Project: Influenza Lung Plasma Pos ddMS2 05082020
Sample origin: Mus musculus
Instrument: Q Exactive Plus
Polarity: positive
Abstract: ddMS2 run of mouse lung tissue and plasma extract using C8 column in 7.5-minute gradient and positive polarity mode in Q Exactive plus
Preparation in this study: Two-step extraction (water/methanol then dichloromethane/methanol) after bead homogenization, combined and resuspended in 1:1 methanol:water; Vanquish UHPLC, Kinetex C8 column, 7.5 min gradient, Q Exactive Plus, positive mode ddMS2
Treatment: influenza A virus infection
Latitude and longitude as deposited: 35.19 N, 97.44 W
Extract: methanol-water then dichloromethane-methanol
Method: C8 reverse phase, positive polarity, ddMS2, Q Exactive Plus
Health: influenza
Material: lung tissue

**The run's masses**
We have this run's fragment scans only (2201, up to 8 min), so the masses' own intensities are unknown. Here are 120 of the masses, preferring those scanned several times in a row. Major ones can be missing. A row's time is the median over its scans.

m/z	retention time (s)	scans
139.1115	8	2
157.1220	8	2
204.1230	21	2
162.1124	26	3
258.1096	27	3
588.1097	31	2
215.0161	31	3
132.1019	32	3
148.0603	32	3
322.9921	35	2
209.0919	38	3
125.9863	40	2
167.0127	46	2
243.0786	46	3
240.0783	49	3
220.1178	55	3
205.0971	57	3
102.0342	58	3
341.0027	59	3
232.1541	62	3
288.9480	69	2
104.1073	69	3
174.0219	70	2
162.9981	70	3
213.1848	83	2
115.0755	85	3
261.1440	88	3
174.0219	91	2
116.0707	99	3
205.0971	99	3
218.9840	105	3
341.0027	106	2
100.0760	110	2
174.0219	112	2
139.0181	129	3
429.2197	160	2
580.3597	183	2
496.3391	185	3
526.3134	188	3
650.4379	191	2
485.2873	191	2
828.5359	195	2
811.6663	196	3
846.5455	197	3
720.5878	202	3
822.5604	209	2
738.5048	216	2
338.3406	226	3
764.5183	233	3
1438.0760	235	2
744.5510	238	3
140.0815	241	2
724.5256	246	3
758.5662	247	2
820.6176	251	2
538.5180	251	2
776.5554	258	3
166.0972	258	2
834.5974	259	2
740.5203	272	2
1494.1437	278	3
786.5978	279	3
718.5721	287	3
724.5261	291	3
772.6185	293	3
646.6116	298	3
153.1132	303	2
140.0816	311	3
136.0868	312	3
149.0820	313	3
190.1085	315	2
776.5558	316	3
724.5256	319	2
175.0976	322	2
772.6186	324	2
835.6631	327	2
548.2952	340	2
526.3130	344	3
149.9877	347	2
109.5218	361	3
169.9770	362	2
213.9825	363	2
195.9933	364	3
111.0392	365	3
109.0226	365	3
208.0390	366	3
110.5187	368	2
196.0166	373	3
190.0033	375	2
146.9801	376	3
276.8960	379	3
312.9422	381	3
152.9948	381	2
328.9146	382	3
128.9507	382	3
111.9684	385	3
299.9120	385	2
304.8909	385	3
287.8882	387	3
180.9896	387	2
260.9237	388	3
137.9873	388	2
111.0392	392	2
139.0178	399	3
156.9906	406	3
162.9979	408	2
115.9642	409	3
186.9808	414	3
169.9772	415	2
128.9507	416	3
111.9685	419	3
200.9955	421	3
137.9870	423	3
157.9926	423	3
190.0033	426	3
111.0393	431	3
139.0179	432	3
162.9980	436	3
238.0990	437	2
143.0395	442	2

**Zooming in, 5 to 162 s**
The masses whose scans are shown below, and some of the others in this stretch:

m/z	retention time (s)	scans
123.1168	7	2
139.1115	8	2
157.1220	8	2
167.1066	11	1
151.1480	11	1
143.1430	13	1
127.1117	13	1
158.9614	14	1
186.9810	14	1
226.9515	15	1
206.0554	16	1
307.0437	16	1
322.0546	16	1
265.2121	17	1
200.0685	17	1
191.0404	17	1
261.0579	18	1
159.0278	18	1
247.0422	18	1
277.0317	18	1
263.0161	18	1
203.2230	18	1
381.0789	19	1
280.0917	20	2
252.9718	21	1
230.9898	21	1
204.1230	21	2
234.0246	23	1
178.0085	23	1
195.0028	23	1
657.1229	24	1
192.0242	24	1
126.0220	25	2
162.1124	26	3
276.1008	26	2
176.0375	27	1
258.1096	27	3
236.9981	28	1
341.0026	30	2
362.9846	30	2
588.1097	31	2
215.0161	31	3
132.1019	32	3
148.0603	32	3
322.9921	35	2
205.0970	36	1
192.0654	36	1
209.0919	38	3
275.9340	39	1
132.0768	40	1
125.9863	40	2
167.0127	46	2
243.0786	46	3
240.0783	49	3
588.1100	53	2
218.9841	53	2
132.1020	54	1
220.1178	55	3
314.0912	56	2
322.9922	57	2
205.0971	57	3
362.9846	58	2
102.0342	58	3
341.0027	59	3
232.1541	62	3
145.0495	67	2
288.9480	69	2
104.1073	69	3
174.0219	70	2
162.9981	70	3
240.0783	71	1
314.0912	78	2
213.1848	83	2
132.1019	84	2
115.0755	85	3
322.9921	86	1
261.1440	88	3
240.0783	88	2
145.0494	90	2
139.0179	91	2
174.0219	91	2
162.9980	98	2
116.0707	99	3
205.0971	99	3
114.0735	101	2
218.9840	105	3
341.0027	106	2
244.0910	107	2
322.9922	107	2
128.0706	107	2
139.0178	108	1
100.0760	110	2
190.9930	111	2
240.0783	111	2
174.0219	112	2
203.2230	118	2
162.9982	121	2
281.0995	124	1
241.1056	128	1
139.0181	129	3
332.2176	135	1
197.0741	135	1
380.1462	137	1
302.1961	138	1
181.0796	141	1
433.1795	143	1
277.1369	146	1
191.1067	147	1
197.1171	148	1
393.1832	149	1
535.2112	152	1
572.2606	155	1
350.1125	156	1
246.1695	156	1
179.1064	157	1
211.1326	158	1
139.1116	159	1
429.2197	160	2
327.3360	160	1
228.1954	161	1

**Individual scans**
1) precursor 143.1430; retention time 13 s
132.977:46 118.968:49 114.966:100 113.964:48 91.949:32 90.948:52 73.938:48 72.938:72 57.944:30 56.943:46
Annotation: Reads as inorganic or metal-containing ion.

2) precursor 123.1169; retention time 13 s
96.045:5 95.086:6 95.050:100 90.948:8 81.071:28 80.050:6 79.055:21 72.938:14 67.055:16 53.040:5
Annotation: Best ion formula, uncertain: C9H15+.

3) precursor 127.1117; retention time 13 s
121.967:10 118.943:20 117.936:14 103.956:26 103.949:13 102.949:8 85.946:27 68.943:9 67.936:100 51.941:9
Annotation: Best ion formula, uncertain: C8H15O+. Much of the strong signal is not assigned to this ion.

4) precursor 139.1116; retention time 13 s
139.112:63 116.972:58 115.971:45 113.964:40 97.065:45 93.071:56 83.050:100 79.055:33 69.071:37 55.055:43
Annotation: Neutral losses: C3H6 to 97.065, C2H6O to 93.071, C4H8 to 83.050. By mass alone: 97.065 C6H9O+, 93.071 C7H9+, 83.050 C5H7O+, 79.055 C6H7+, 69.071 C5H9+, 55.055 C4H7+.

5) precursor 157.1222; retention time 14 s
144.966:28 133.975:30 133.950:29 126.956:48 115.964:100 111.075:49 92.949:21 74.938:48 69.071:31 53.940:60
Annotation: Likely formula C9H16O2 ([M+H]+, ion C9H17O2+). Much of the strong signal is not assigned to this ion.

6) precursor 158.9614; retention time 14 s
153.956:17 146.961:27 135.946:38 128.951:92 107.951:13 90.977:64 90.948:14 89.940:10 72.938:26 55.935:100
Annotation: Reads as salt cluster ion.

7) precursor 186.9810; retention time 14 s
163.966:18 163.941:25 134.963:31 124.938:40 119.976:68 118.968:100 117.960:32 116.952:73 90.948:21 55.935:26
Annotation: Reads as inorganic or metal-containing ion.

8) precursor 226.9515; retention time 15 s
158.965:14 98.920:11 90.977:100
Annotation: Reads as salt cluster ion.

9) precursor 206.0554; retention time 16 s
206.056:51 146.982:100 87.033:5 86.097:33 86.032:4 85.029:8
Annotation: Likely Phosphocholine, C[N+](C)(C)CCOP(=O)([O-])O (C5H14NO4P, [M+Na]+). Class: Organic phosphoric acids and derivatives.
Ranked candidates for C5H14NO4P [M+Na]+: Phosphocholine, C[N+](C)(C)CCOP(=O)([O-])O (90%); something else (10%)
Peaks: 86.097 C5H12N+ (loss of H2NaO4P); 146.982 C2H5NaO4P+ (loss of C3H9N); 206.056 precursor

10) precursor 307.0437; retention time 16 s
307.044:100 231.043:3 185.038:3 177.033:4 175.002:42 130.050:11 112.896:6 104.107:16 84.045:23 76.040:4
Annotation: Neutral losses: C5H8O4 to 175.002. By mass alone: 130.050 C5H8NO3+, 104.107 C5H14NO+, 84.045 C4H6NO+, 76.040 C2H6NO2+. Commonly read as 104.107 (choline), 84.045 (glutamate or glutamine fragment), though other structures fit.

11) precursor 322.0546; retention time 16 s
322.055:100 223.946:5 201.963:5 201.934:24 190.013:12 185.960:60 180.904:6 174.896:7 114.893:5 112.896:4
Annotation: Reads as inorganic or metal-containing ion.

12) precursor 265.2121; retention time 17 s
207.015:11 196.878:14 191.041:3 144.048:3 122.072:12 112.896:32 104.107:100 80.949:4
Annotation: Best ion formula, uncertain: C15H30NaO2+. This ion alone may not settle the call. Much of the strong signal is not assigned to this ion.

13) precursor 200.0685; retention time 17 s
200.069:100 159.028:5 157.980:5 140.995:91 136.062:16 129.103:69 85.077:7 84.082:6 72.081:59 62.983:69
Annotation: Best ion formula, uncertain: C7H15KNO3+. This ion alone may not settle the call.

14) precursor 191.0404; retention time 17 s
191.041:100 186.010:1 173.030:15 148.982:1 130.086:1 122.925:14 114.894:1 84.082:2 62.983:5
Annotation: Neutral losses: H2O to 173.030.

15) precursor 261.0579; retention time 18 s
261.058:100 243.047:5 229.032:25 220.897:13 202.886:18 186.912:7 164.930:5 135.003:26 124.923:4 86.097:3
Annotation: Neutral losses: CH4O to 229.032.

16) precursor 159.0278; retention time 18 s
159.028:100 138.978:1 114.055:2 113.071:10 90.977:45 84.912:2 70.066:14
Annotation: No annotation.

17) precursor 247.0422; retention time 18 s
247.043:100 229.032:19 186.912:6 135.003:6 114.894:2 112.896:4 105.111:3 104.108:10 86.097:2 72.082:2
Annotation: Neutral losses: H2O to 229.032.

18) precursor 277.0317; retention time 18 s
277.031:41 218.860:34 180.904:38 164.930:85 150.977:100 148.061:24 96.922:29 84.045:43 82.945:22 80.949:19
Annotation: Reads as inorganic or metal-containing ion.

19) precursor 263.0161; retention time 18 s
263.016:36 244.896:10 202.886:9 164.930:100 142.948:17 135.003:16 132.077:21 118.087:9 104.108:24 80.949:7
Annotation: Reads as inorganic or metal-containing ion. This scan alone may not settle the call.

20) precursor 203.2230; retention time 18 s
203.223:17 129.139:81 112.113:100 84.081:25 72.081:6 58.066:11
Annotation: Ion formula C10H27N4+; adduct and structure open. Class: Organonitrogen compounds.
Peaks: 58.066 C3H8N+ (loss of C7H19N3); 72.081 C4H10N+ (loss of C6H17N3); 84.081 C5H10N+; 129.139 C7H17N2+ (loss of C3H10N2); 203.223 precursor

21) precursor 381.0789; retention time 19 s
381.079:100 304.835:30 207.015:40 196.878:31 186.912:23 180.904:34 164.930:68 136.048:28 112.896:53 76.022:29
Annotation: Reads as inorganic or metal-containing ion.

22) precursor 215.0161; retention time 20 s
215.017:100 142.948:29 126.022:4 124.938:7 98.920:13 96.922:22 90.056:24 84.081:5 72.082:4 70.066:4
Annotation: Not annotated.

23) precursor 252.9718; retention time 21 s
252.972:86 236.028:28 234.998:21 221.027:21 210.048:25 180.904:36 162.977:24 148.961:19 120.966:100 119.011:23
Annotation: No confident match or formula.

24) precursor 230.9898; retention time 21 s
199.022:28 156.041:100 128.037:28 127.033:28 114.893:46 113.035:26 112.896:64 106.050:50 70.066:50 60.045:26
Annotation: Unassigned.

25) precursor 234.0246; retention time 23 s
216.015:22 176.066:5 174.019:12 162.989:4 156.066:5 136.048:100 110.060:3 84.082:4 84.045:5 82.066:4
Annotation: Likely Phosphocreatine, CN(CC(=O)O)C(=N)NP(=O)(O)O (C4H10N3O5P, [M+Na]+). Class: Carboxylic acids and derivatives.
Ranked candidates for C4H10N3O5P [M+Na]+: Phosphocreatine, CN(CC(=O)O)C(=N)NP(=O)(O)O (72%); CC(NC(=N)NP(=O)(O)O)C(=O)O (in silico) (4%); something else (24%)
Peaks: 84.045 C4H6NO+ (loss of H4N2NaO4P); 136.048 C4H7N3NaO+ (loss of H3PO4); 216.015 C4H8N3NaO4P+ (loss of H2O)

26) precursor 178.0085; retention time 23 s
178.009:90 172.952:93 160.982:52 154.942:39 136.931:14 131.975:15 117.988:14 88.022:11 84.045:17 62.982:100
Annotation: Reads as inorganic or metal-containing ion. This scan alone may not settle the call.

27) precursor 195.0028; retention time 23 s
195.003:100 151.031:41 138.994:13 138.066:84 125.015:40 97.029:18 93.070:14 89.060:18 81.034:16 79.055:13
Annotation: Not annotated.

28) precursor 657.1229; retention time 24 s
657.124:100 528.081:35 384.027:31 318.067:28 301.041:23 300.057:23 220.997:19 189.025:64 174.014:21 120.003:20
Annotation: Tentative formulas, best first: C26H29N2O16S+ 0.13.

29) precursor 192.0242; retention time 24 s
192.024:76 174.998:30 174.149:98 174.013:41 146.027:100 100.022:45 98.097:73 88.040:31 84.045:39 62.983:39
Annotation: Neutral losses: NH3 to 174.998, C5H7NO3 to 62.983.

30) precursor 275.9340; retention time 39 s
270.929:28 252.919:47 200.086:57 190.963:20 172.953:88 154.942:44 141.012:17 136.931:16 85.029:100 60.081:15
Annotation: By mass alone: 60.081 C3H10N+.

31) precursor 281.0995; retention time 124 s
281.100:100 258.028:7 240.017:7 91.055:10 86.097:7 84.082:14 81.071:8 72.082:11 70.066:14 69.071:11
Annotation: By mass alone: 91.055 C7H7+, 81.071 C6H9+, 72.082 C4H10N+, 70.066 C4H8N+, 69.071 C5H9+. Commonly read as 91.055 (benzyl or tropylium), 70.066 (proline immonium), though other structures fit.

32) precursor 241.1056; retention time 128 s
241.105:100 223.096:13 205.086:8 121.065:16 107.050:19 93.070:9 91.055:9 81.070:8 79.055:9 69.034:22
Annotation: Tentative formulas, best first: C11H14N4NaO+ 0.09. Neutral losses: H2O to 223.096, 2 H2O to 205.086. By mass alone: 107.050 C7H7O+, 91.055 C7H7+, 81.070 C6H9+, 79.055 C6H7+, 69.034 C4H5O+. Commonly read as 91.055 (benzyl or tropylium), though other structures fit.

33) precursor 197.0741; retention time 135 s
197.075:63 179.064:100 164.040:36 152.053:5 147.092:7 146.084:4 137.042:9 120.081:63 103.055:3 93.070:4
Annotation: Level 4: C9H12N2OS | [M+H]+.
Peaks: 120.081 C8H10N+ (loss of CH3NOS); 137.042 C8H9S+ (loss of CH4N2O); 147.092 C9H11N2+ (loss of H2OS); 152.053 C8H10NS+ (loss of CH3NO); 164.040 C8H8N2S+•; 179.064 C9H11N2S+ (loss of H2O); 197.075 precursor

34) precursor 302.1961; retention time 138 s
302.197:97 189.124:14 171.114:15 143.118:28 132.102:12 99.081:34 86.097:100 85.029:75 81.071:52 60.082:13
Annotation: Fragments are those of a acylcarnitine. Mass fits CAR 8:1;O, C15H27NO5, as [M+H]+. The places of the oxygens and of any double bond are not determined.
Peaks: 60.082 C3H10N+; 81.071 C6H9+; 85.029 C4H5O2+; 86.097 C5H12N+; 99.081 C6H11O+; 132.102 C6H14NO2+ (loss of C9H14O3); 302.197 precursor

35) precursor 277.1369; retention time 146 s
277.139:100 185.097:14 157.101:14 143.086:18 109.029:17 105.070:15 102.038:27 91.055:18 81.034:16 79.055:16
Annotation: Tentative formulas, best first: C15H21N2OS+ 0.35. By mass alone: 157.101 C12H13+, 143.086 C11H11+, 105.070 C8H9+, 91.055 C7H7+, 81.034 C5H5O+, 79.055 C6H7+. Commonly read as 91.055 (benzyl or tropylium), though other structures fit.

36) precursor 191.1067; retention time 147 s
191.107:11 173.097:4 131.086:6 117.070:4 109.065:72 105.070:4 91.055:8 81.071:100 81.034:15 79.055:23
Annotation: Ion formula C12H15O2+; adduct and structure open.
Peaks: 79.055 C6H7+ (loss of C6H8O2); 81.034 C5H5O+ (loss of C7H10O); 81.071 C6H9+ (loss of C6H6O2); 91.055 C7H7+ (loss of C5H8O2); 109.065 C7H9O+ (loss of C5H6O); 117.070 C9H9+ (loss of C3H6O2); 131.086 C10H11+ (loss of C2H4O2); 191.107 precursor

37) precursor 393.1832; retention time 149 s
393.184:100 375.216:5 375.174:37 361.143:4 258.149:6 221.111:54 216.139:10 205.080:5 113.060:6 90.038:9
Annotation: Tentative formulas, best first: C20H29N2O4S+ 0.75. Top candidate: [M+H]+ of C20H28N2O4S. Under C20H29N2O4S+: fragment formulas: 375.174 C20H27N2O3S+, 221.111 C12H17N2S+, 216.139 C14H18NO+, 205.080 C11H13N2S+, 113.060 C6H9O2+, 90.038 C3H8NS+. Neutral losses: H2O to 375.174.

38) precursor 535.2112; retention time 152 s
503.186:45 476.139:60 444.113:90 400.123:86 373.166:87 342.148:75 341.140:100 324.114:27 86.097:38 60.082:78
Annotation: Neutral losses: C3H9N to 476.139. By mass alone: 86.097 C5H12N+, 60.082 C3H10N+.

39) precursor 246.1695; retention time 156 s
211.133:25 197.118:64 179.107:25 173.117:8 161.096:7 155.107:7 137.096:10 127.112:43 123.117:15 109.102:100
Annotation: Ion formula C12H24NO4+; adduct and structure open. Class: Keto acids and derivatives.
Peaks: 109.102 C8H13+ (loss of C4H11NO4); 123.117 C9H15+ (loss of C3H9NO4); 127.112 C8H15O+ (loss of C4H9NO3); 137.096 C9H13O+; 155.107 C9H15O2+ (loss of C3H9NO2); 161.096 C11H13O+; 173.117 C9H17O3+ (loss of C3H7NO); 179.107 C11H15O2+; 197.118 C11H17O3+; 211.133 C12H19O3+ (loss of H2O + NH3)

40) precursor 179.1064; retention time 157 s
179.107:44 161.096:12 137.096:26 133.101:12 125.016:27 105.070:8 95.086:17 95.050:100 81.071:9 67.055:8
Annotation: Ion formula C11H15O2+; adduct and structure open.
Peaks: 67.055 C5H7+ (loss of C6H8O2); 81.071 C6H9+ (loss of C5H6O2); 95.050 C6H7O+ (loss of C5H8O); 95.086 C7H11+ (loss of C4H4O2); 105.070 C8H9+ (loss of C3H6O2); 133.101 C10H13+ (loss of CH2O2); 137.096 C9H13O+ (loss of C2H2O); 161.096 C11H13O+ (loss of H2O); 179.107 precursor

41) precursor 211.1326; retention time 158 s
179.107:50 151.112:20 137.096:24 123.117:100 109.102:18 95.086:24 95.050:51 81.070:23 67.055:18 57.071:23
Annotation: Ion formula C12H19O3+; adduct and structure open.
Peaks: 57.071 C4H9+ (loss of C8H10O3); 67.055 C5H7+ (loss of C7H12O3); 81.070 C6H9+ (loss of C6H10O3); 95.050 C6H7O+ (loss of C6H12O2); 95.086 C7H11+ (loss of C5H8O3); 109.102 C8H13+ (loss of C4H6O3); 123.117 C9H15+ (loss of C3H4O3); 137.096 C9H13O+ (loss of C3H6O2); 151.112 C10H15O+ (loss of C2H4O2); 179.107 C11H15O2+ (loss of CH4O)

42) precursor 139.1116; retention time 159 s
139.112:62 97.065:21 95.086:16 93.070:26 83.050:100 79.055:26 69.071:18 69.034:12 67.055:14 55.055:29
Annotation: Level 3: related to the [M+H]+ ion of Perillaldehyde, C=C(C)C1CC=C(C=O)CC1, with -C (-12.0000 Da). That gives C9H14O ([M+H]+). The formula is firmer than the structure.
Peaks: 55.055 C4H7+ (loss of C5H8O); 67.055 C5H7+ (loss of C4H8O); 69.034 C4H5O+ (loss of C5H10); 69.071 C5H9+ (loss of C4H6O); 79.055 C6H7+ (loss of C3H8O); 83.050 C5H7O+ (loss of C4H8); 93.070 C7H9+ (loss of C2H6O); 95.086 C7H11+ (loss of C2H4O); 97.065 C6H9O+ (loss of C3H6); 139.112 precursor

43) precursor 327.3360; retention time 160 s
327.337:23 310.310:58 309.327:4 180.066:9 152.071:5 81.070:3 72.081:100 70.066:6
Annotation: Likely formula C20H42N2O ([M+H]+, ion C20H43N2O+).
Peaks: 70.066 C4H8N+; 72.081 C4H10N+; 310.310 C20H40NO+ (loss of NH3); 327.337 precursor

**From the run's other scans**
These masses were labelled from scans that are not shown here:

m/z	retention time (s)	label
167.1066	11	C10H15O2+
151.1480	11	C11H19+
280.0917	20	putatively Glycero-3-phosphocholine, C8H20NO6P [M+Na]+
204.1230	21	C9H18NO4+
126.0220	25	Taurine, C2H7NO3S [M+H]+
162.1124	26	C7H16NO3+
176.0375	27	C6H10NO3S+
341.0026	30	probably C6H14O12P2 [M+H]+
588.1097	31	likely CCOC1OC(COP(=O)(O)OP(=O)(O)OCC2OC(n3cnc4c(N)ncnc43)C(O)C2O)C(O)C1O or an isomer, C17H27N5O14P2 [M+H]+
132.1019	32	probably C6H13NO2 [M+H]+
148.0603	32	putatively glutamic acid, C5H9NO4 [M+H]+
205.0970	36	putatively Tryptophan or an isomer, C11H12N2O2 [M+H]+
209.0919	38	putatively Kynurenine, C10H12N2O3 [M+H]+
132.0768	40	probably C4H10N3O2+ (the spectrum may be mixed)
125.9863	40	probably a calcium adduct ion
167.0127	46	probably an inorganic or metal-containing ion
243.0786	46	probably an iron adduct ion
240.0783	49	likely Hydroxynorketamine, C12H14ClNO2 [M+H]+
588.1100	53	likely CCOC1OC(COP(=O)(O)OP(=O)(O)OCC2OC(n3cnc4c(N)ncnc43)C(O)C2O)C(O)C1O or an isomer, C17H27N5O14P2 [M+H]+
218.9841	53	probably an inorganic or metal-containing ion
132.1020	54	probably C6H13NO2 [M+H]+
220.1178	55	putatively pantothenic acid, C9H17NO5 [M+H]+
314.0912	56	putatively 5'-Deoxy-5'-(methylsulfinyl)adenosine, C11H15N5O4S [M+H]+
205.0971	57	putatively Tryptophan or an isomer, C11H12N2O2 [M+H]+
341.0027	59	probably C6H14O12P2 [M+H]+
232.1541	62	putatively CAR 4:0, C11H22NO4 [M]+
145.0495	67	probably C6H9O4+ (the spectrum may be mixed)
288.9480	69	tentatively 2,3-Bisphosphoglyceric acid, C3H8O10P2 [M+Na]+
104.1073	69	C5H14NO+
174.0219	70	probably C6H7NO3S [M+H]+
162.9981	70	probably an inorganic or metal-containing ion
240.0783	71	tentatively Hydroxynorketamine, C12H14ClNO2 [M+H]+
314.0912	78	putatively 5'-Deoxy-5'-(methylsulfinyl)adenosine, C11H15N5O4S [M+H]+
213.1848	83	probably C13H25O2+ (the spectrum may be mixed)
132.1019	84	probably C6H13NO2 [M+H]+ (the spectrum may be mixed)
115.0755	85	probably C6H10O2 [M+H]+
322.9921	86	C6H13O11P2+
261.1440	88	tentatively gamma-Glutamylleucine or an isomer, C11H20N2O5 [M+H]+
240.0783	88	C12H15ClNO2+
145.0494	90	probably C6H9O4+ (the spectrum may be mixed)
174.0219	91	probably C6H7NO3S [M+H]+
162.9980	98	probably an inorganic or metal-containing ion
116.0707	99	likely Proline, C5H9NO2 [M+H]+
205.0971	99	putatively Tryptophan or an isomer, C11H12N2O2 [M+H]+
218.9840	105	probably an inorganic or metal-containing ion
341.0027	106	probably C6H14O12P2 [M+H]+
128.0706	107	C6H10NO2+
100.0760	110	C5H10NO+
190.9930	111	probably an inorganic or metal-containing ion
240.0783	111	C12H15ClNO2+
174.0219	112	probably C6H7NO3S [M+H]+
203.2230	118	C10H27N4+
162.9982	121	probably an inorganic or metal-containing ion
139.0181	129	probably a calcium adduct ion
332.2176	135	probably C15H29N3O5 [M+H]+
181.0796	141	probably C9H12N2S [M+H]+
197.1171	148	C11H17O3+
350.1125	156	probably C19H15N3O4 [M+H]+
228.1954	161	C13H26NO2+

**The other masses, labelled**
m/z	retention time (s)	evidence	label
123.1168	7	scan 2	tentatively C9H15+
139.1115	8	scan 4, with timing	probably [M+H-H2O]+ of the molecule that gives 157.1220 (C9H16O2)
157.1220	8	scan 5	probably C9H16O2 [M+H]+ (the spectrum may be mixed)
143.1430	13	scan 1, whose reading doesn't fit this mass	no label
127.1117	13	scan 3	tentatively C8H15O+ (the spectrum may be mixed)
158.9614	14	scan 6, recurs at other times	probably a salt cluster ion (perhaps background, or a peak's tail)
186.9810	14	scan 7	probably an inorganic or metal-containing ion
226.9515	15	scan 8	probably a salt cluster ion
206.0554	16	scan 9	likely Phosphocholine, C5H14NO4P [M+Na]+
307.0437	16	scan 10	no label
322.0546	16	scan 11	probably an inorganic or metal-containing ion
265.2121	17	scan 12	tentatively C15H30NaO2+ (the spectrum may be mixed)
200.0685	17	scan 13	tentatively C7H15KNO3+
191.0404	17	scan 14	no label
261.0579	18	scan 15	no label
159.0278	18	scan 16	no label
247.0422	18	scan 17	no label
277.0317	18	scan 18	probably an inorganic or metal-containing ion
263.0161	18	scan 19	probably an inorganic or metal-containing ion
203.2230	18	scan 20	C10H27N4+
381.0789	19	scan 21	probably an inorganic or metal-containing ion
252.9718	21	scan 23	no label
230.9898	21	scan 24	no label
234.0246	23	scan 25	likely Phosphocreatine, C4H10N3O5P [M+Na]+
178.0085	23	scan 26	probably an inorganic or metal-containing ion
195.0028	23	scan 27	no label
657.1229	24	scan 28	no label
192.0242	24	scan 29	no label
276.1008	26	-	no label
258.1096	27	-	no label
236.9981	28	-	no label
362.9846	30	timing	probably [M+Na]+ of the molecule that gives 341.0026 (C6H14O12P2)
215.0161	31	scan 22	no label
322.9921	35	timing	probably [M+H-H2O]+ of the molecule that gives 341.0026 (C6H14O12P2)
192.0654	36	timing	probably [M+H-NH3]+ of the molecule that gives 209.0919 (putatively Kynurenine)
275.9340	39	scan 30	no label
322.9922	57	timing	probably [M+H-H2O]+ of the molecule that gives 341.0027 (C6H14O12P2)
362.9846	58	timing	probably [M+Na]+ of the molecule that gives 341.0027 (C6H14O12P2)
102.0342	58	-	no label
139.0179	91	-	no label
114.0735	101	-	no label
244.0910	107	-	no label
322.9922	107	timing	probably [M+H-H2O]+ of the molecule that gives 341.0027 (C6H14O12P2)
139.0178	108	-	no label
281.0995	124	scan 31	no label
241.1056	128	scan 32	no label
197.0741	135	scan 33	probably C9H12N2OS [M+H]+
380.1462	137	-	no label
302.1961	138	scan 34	CAR 8:1;O, C15H27NO5 [M+H]+
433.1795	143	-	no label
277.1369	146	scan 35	no label
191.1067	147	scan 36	C12H15O2+
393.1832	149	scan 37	no label
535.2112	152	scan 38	no label
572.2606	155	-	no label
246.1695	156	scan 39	C12H24NO4+
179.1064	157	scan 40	C11H15O2+
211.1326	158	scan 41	C12H19O3+
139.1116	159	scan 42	probably C9H14O [M+H]+
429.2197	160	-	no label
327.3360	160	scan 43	probably C20H42N2O [M+H]+

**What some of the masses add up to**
- At 8 s, 2 masses probably come from one molecule, C9H16O2: 157.1220 [M+H]+ and 139.1115 [M+H-H2O]+.
- At 30 s, 3 masses probably come from one molecule, C6H14O12P2: 341.0026 [M+H]+, 362.9846 [M+Na]+ and 322.9921 [M+H-H2O]+.
- At 38 s, 2 masses probably come from one molecule, putatively Kynurenine (C10H12N2O3): 209.0919 [M+H]+ and 192.0654 [M+H-NH3]+.
- At 59 s, 3 masses probably come from one molecule, C6H14O12P2: 341.0027 [M+H]+, 362.9846 [M+Na]+ and 322.9922 [M+H-H2O]+.
- At 106 s, 2 masses probably come from one molecule, C6H14O12P2: 341.0027 [M+H]+ and 322.9922 [M+H-H2O]+.